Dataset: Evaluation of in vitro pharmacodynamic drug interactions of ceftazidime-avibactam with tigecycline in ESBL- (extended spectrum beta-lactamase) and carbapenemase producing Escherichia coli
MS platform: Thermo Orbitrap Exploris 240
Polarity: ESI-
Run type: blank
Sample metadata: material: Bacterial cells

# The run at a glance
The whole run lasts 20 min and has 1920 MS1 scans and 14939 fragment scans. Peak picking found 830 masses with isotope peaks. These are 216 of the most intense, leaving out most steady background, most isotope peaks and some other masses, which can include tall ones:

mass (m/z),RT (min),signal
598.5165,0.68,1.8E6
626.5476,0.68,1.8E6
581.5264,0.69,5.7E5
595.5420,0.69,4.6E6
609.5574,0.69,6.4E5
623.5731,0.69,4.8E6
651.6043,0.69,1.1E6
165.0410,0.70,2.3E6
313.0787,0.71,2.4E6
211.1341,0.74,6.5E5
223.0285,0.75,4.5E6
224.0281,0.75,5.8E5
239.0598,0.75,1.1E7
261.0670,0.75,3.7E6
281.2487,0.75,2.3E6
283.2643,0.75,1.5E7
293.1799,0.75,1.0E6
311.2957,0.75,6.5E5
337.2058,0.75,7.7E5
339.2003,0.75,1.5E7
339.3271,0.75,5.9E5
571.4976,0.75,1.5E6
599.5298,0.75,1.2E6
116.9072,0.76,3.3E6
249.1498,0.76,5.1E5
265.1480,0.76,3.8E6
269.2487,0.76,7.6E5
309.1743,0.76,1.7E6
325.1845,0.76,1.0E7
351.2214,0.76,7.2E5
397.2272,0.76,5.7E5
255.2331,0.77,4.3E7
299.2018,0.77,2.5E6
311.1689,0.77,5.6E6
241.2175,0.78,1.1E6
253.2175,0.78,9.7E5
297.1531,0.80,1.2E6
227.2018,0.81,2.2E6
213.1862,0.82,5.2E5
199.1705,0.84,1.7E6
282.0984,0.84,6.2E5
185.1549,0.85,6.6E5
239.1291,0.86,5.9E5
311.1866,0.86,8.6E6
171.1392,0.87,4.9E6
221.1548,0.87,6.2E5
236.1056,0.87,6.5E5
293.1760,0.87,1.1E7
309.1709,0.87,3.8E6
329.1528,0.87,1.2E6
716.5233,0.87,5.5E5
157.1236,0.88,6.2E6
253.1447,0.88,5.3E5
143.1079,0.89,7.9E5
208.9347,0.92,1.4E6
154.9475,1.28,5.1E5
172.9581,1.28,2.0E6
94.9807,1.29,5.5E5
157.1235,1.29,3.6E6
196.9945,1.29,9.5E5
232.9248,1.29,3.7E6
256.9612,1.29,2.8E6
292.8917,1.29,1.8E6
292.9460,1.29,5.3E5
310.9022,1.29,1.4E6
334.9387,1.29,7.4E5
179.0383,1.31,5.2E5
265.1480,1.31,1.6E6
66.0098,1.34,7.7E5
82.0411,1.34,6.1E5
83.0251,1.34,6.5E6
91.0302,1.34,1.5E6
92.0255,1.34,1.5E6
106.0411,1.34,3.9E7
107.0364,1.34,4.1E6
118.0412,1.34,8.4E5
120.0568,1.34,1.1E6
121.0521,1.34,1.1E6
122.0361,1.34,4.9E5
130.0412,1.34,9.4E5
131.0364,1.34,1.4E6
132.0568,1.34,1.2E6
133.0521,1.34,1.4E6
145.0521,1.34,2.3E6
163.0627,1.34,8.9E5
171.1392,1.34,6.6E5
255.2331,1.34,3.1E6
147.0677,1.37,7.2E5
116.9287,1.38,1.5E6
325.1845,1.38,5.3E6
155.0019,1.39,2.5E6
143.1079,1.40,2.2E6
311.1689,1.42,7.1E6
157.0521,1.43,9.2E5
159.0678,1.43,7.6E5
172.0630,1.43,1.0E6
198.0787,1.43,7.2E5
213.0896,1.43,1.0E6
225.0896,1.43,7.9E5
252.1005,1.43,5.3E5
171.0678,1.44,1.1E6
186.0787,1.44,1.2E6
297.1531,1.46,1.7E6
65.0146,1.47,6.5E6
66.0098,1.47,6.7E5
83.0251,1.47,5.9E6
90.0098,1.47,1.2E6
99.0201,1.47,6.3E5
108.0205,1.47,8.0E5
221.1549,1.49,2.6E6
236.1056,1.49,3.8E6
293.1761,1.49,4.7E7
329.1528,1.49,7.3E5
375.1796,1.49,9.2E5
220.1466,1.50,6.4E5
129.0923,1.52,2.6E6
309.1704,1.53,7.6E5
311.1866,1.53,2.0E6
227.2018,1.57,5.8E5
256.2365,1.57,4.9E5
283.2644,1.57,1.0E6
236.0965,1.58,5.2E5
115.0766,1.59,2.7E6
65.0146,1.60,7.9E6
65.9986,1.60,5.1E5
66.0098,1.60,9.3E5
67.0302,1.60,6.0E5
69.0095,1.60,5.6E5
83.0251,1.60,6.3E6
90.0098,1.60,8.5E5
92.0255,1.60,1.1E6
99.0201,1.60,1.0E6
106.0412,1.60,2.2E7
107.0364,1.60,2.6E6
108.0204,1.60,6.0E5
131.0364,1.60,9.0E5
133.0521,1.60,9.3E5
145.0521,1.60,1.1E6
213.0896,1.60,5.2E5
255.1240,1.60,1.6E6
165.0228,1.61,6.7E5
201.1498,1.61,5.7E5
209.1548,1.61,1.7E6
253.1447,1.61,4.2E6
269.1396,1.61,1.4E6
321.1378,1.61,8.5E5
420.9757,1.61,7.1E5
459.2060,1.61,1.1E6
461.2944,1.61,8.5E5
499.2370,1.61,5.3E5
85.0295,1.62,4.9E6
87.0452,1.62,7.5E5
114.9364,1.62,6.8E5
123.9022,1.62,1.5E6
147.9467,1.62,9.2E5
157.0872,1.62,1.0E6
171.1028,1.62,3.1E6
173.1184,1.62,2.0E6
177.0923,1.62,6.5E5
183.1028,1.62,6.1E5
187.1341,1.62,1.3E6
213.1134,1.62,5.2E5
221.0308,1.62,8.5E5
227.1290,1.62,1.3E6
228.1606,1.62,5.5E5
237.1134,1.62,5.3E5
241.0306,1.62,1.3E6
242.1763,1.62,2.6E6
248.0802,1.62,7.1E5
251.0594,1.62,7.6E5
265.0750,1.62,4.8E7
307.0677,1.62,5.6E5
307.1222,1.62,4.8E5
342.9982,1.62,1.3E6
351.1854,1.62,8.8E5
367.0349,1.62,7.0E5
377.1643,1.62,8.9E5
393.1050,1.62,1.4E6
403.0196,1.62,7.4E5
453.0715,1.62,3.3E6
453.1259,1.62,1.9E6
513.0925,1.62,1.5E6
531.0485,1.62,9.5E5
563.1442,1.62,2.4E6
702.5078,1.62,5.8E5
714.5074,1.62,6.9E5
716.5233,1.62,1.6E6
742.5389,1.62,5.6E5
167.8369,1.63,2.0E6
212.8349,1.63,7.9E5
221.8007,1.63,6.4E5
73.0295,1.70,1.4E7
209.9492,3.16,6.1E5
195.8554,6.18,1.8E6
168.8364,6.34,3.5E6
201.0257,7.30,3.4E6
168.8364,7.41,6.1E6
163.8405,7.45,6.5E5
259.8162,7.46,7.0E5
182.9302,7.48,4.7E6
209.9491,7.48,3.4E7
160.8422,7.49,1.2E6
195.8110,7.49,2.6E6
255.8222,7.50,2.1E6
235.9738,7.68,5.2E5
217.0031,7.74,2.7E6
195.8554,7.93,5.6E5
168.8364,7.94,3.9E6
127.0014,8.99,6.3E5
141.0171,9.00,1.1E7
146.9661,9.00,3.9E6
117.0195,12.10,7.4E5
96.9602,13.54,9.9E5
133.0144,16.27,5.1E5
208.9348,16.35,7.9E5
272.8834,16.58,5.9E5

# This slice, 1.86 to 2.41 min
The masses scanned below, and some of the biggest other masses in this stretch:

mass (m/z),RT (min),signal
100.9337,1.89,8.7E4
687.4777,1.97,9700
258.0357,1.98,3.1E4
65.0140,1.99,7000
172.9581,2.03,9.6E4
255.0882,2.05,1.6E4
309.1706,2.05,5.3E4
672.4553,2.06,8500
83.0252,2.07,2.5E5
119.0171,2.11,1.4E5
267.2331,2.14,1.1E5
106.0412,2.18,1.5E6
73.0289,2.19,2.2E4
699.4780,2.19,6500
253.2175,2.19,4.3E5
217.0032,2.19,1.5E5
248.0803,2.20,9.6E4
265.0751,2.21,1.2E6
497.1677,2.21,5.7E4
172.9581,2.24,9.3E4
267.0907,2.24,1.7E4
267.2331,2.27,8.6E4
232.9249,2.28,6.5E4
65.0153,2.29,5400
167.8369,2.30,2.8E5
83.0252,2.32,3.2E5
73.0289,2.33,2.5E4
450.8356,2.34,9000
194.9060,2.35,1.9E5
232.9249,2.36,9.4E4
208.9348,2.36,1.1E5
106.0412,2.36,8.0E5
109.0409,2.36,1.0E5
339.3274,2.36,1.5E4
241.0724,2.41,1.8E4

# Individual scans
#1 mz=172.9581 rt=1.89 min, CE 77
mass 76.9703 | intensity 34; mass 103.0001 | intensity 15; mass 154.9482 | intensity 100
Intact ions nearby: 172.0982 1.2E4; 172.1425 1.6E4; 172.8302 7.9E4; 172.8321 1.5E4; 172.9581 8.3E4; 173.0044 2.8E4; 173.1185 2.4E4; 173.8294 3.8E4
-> Best ion formula, uncertain: C2H5O5S2-. A better scan would help confirm this. The spectrum may be mixed.
Peak formulas, by exact mass:
- m/z 76.9703 CHO2S-
- m/z 154.9482 C2H3O4S2-

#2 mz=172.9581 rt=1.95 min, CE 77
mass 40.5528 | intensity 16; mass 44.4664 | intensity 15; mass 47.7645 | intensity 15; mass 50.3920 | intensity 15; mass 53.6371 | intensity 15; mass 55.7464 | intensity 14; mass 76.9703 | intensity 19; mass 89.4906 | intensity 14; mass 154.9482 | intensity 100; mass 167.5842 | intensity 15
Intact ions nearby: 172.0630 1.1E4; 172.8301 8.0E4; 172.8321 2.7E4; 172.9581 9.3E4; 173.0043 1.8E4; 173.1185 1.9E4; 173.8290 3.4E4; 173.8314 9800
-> Best ion formula, uncertain: C2H5O5S2-. A better scan would help confirm this. The spectrum may be mixed.

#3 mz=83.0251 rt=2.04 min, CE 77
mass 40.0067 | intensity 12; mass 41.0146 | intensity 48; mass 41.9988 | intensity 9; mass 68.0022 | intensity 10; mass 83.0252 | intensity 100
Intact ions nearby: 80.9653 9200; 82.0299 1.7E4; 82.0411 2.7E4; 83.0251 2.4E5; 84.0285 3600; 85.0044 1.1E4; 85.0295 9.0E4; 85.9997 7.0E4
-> Ion C3H3N2O-, likely [M-H]- of C3H4N2O; structure open.
Structure candidates for C3H4N2O [M-H]-, most likely first:
- N-cyanoacetamide, CC(=O)NC#N (0.43)
- other (0.57)
Peak formulas, by exact mass:
- m/z 41.9988 CNO-
- m/z 68.0022 C2N2O-•
- m/z 83.0252 C3H3N2O- precursor

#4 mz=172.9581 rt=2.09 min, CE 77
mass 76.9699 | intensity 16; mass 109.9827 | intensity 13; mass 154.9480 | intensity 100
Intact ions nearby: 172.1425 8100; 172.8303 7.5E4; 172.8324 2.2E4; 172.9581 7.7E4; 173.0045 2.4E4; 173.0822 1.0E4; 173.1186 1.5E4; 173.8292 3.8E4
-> Ion C2H5O5S2-, likely [M+HCOO]- of CH4O3S2; structure open. This ion alone may not settle the call.
Peak formulas, by exact mass:
- m/z 76.9699 CHO2S-
- m/z 154.9480 C2H3O4S2-

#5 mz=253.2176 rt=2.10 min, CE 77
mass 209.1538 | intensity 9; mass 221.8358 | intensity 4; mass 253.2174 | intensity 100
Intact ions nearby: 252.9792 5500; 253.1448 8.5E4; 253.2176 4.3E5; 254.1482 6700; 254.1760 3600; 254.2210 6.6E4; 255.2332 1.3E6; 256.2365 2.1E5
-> Ion C16H29O2-, likely [M-H]- of C16H30O2; structure open. A better scan would help confirm this.
Peak formulas, by exact mass:
- m/z 209.1538 C13H21O2-
- m/z 253.2174 C16H29O2- precursor

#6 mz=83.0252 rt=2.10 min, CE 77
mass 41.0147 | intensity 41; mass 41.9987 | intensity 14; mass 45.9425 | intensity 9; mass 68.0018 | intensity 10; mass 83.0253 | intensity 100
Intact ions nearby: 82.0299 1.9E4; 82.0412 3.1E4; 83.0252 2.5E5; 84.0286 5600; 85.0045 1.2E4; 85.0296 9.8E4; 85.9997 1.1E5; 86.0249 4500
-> Ion C3H3N2O-, likely [M-H]- of C3H4N2O; structure open.
Structure candidates for C3H4N2O [M-H]-, most likely first:
- N-cyanoacetamide, CC(=O)NC#N (0.30)
- other (0.70)
Peak formulas, by exact mass:
- m/z 41.9987 CNO-
- m/z 68.0018 C2N2O-•
- m/z 83.0253 C3H3N2O- precursor

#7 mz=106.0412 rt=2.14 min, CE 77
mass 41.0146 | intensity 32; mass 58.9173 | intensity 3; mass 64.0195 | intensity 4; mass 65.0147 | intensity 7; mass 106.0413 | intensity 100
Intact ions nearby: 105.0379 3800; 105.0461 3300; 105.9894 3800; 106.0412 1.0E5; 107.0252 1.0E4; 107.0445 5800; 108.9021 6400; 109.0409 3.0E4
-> Ion C5H4N3-, likely [M-H]- of C5H5N3; structure open.
Structure candidates for C5H5N3 [M-H]-, most likely first:
- 5-ethynyl-1H-imidazol-2-amine, C#Cc1cnc(N)[nH]1 (0.11)
- CC(CC#N)=NC#N (in silico) (0.04)
- other (0.85)
Peak formulas, by exact mass:
- m/z 64.0195 C4H2N-
- m/z 65.0147 C3HN2-
- m/z 106.0413 C5H4N3- precursor

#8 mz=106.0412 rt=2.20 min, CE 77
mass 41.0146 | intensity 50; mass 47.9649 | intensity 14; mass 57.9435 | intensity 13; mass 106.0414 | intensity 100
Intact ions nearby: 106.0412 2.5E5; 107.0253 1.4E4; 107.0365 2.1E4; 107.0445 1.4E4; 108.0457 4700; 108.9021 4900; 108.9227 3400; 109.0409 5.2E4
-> Ion C5H4N3-, likely [M-H]- of C5H5N3; structure open. A better scan would help confirm this.
Structure candidates for C5H5N3 [M-H]-, most likely first:
- 2-ethanimidoylpropanedinitrile, CC(=N)C(C#N)C#N (0.08)
- 5H-imidazo[1,2-b]pyrazole, c1cn2[nH]ccc2n1 (0.03)
- other (0.89)

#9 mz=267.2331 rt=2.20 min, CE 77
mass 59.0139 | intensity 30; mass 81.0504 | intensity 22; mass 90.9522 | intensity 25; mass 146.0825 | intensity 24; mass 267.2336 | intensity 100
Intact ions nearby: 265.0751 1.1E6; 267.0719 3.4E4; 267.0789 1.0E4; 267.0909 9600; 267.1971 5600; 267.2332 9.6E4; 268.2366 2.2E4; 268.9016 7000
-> Best ion formula, uncertain: C17H31O2-. A better scan would help confirm this.

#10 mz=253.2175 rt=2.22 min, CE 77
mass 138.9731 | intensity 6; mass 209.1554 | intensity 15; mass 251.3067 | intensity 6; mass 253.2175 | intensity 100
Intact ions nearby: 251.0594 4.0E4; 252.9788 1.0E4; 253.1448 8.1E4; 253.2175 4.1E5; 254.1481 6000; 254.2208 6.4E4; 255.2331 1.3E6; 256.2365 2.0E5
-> Best ion formula, uncertain: C16H29O2-.
Peak formulas, by exact mass:
- m/z 209.1554 C13H21O2-
- m/z 253.2175 C16H29O2- precursor

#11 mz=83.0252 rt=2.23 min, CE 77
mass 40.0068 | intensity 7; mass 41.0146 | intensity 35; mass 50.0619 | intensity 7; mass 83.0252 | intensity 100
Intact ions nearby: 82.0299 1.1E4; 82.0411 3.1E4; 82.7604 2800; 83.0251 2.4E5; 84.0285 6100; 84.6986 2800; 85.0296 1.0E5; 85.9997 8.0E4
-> Ion C3H3N2O-, likely [M-H]- of C3H4N2O; structure open. A better scan would help confirm this.
Structure candidates for C3H4N2O [M-H]-, most likely first:
- N-cyanoacetamide, CC(=O)NC#N (0.41)
- other (0.59)

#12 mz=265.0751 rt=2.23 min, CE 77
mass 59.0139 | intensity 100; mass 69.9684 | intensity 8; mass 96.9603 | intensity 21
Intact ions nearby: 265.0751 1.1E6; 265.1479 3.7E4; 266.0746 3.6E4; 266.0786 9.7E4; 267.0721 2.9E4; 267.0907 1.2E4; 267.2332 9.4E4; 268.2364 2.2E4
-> Ion C10H17O6S-, likely [M-H]- of C10H18O6S; structure open. A better scan would help confirm this.
Peak formulas, by exact mass:
- m/z 59.0139 C2H3O2-
- m/z 96.9603 HO4S-

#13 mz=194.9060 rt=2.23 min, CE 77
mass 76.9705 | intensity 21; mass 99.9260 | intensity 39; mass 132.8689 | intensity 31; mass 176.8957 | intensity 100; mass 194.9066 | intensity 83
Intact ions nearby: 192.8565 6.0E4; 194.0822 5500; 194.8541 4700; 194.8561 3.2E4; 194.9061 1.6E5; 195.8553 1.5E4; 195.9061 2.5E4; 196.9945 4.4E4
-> Reads as inorganic or metal-containing ion.

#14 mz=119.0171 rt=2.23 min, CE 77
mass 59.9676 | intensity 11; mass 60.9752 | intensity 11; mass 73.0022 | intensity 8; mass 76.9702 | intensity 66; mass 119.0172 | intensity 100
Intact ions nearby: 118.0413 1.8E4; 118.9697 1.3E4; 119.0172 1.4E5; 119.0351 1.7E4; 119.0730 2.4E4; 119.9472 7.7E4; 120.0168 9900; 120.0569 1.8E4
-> Best ion formula, uncertain: C4H7O2S-.
Peak formulas, by exact mass:
- m/z 60.9752 CHOS-
- m/z 76.9702 CHO2S-
- m/z 119.0172 C4H7O2S- precursor

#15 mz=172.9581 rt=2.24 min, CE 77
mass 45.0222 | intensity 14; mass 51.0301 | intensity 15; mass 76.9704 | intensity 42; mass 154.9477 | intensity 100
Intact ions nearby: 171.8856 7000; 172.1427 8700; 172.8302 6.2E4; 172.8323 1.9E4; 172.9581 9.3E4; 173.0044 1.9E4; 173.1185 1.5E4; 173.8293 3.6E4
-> Best ion formula, uncertain: C2H5O5S2-. A better scan would help confirm this. The spectrum may be mixed.
Peak formulas, by exact mass:
- m/z 76.9704 CHO2S-
- m/z 154.9477 C2H3O4S2-

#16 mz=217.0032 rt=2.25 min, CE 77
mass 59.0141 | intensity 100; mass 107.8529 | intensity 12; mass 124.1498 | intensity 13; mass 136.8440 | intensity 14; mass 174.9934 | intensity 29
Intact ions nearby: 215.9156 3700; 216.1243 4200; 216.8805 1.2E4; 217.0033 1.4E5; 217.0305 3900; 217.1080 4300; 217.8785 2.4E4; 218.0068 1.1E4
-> Mass differences fit C2H2O to 174.9934. Candidate ion formulas, none certain: C4H11O6P2-, score 0.44; C5H5N4O4S-, score 0.28. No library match.

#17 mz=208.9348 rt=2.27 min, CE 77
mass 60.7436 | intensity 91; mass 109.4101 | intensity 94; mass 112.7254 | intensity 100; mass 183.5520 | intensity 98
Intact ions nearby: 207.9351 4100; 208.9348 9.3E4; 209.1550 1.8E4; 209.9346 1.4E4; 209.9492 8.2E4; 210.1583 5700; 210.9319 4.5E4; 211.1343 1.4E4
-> Best ion formula, uncertain: C2H6ClO5S2-. This ion alone may not settle the call. Some main peaks are unassigned, so the spectrum may be mixed.

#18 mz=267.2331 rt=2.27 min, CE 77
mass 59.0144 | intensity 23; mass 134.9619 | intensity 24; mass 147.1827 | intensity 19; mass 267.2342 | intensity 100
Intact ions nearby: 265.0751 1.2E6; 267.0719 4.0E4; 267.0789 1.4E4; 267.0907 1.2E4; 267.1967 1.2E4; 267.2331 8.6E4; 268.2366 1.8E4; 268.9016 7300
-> The ion is C17H31O2-. A better scan would help confirm this.

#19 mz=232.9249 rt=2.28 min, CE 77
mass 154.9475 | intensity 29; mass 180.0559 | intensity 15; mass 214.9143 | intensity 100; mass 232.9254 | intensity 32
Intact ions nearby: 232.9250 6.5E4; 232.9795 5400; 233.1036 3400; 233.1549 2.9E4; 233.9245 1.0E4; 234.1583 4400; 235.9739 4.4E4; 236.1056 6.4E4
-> Reads as inorganic or metal-containing ion. A better scan would help confirm this.

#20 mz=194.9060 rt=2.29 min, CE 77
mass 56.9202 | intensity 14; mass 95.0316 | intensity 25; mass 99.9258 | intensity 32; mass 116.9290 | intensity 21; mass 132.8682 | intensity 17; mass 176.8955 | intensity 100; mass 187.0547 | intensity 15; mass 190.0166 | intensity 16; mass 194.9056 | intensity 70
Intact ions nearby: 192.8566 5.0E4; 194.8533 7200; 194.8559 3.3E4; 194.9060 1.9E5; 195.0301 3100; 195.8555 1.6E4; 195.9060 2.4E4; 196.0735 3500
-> Reads as inorganic or metal-containing ion. A better scan would help confirm this.

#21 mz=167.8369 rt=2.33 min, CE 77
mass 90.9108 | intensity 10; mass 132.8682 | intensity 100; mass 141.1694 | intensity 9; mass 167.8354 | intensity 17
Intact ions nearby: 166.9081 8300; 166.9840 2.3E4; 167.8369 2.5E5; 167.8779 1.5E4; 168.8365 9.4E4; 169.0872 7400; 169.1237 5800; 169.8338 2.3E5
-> Reads as inorganic or metal-containing ion. A better scan would help confirm this.

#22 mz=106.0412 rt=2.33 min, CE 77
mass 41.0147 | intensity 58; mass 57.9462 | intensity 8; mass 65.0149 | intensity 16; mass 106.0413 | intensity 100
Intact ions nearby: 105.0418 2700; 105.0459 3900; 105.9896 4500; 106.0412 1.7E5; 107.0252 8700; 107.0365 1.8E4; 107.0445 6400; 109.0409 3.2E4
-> Ion C5H4N3-, likely [M-H]- of C5H5N3; structure open. A better scan would help confirm this.
Structure candidates for C5H5N3 [M-H]-, most likely first:
- 5-ethynyl-1H-imidazol-2-amine, C#Cc1cnc(N)[nH]1 (0.18)
- CC(CC#N)=NC#N (in silico) (0.04)
- other (0.78)
Peak formulas, by exact mass:
- m/z 65.0149 C3HN2-
- m/z 106.0413 C5H4N3- precursor

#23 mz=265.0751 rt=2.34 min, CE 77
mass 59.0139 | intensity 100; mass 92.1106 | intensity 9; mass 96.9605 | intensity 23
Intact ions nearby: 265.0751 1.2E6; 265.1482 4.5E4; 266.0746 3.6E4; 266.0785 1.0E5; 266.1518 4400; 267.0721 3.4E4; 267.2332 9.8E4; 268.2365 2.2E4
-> Best ion formula, uncertain: C10H17O6S-.
Peak formulas, by exact mass:
- m/z 59.0139 C2H3O2-
- m/z 96.9605 HO4S-

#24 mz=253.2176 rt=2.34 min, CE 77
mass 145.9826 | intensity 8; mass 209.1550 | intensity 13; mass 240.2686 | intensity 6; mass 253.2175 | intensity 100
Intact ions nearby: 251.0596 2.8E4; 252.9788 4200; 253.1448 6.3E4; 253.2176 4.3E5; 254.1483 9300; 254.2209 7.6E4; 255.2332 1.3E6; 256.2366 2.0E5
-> The ion is C16H29O2-. A better scan would help confirm this.

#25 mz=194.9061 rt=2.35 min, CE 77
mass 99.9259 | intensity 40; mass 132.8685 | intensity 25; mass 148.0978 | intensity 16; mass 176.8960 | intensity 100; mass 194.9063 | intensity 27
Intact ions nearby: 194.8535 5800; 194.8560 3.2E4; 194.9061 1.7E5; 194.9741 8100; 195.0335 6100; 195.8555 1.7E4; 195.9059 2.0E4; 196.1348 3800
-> Reads as inorganic or metal-containing ion. A better scan would help confirm this.

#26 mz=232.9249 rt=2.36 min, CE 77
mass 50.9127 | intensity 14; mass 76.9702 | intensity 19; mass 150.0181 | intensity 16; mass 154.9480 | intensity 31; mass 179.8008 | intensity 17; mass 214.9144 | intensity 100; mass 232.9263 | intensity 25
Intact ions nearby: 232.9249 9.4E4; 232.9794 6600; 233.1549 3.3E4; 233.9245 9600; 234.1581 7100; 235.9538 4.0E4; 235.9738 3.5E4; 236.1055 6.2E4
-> Reads as inorganic or metal-containing ion.

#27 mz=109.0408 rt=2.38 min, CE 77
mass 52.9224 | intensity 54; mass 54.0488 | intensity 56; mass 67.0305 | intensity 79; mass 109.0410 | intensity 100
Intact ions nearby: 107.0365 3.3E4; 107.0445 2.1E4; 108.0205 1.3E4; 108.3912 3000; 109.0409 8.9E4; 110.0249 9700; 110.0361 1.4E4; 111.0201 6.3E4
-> The ion is C5H5N2O-. A better scan would help confirm this.

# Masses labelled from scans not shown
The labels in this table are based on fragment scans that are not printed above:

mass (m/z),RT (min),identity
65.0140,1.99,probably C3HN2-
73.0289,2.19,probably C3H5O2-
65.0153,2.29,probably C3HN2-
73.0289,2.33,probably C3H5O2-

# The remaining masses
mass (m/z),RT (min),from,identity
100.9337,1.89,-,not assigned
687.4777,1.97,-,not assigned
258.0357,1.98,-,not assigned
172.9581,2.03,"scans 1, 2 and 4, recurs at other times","probably CH4O3S2 [M+HCOO]- (perhaps background, or a peak's tail)"
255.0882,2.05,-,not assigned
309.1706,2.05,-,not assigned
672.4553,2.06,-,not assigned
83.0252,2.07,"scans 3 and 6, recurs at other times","probably C3H4N2O [M-H]- (perhaps background, or a peak's tail)"
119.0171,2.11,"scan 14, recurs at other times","tentatively C4H7O2S- (perhaps background, or a peak's tail)"
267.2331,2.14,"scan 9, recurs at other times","tentatively C17H31O2- (perhaps background, or a peak's tail)"
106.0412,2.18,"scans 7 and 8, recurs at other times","probably C5H5N3 [M-H]- (perhaps background, or a peak's tail)"
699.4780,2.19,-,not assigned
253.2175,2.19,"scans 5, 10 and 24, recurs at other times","probably C16H30O2 [M-H]- (perhaps background, or a peak's tail)"
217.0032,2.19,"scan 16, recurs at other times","not assigned (perhaps background, or a peak's tail)"
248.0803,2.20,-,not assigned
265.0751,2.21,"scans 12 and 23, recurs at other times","probably C10H18O6S [M-H]- (perhaps background, or a peak's tail)"
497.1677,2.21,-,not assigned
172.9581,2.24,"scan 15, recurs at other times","tentatively C2H5O5S2- (the spectrum may be mixed) (perhaps background, or a peak's tail)"
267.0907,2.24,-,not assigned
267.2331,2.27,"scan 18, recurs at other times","probably C17H31O2- (perhaps background, or a peak's tail)"
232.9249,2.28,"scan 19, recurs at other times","probably an inorganic or metal-containing ion (perhaps background, or a peak's tail)"
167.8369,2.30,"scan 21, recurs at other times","probably an inorganic or metal-containing ion (perhaps background, or a peak's tail)"
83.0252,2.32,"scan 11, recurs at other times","probably C3H4N2O [M-H]- (perhaps background, or a peak's tail)"
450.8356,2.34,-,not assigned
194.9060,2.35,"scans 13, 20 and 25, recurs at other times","probably an inorganic or metal-containing ion (perhaps background, or a peak's tail)"
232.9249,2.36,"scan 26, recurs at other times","probably an inorganic or metal-containing ion (perhaps background, or a peak's tail)"
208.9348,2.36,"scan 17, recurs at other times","tentatively C2H6ClO5S2- (the spectrum may be mixed) (perhaps background, or a peak's tail)"
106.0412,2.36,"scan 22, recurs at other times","probably C5H5N3 [M-H]- (perhaps background, or a peak's tail)"
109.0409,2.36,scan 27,probably C5H5N2O-
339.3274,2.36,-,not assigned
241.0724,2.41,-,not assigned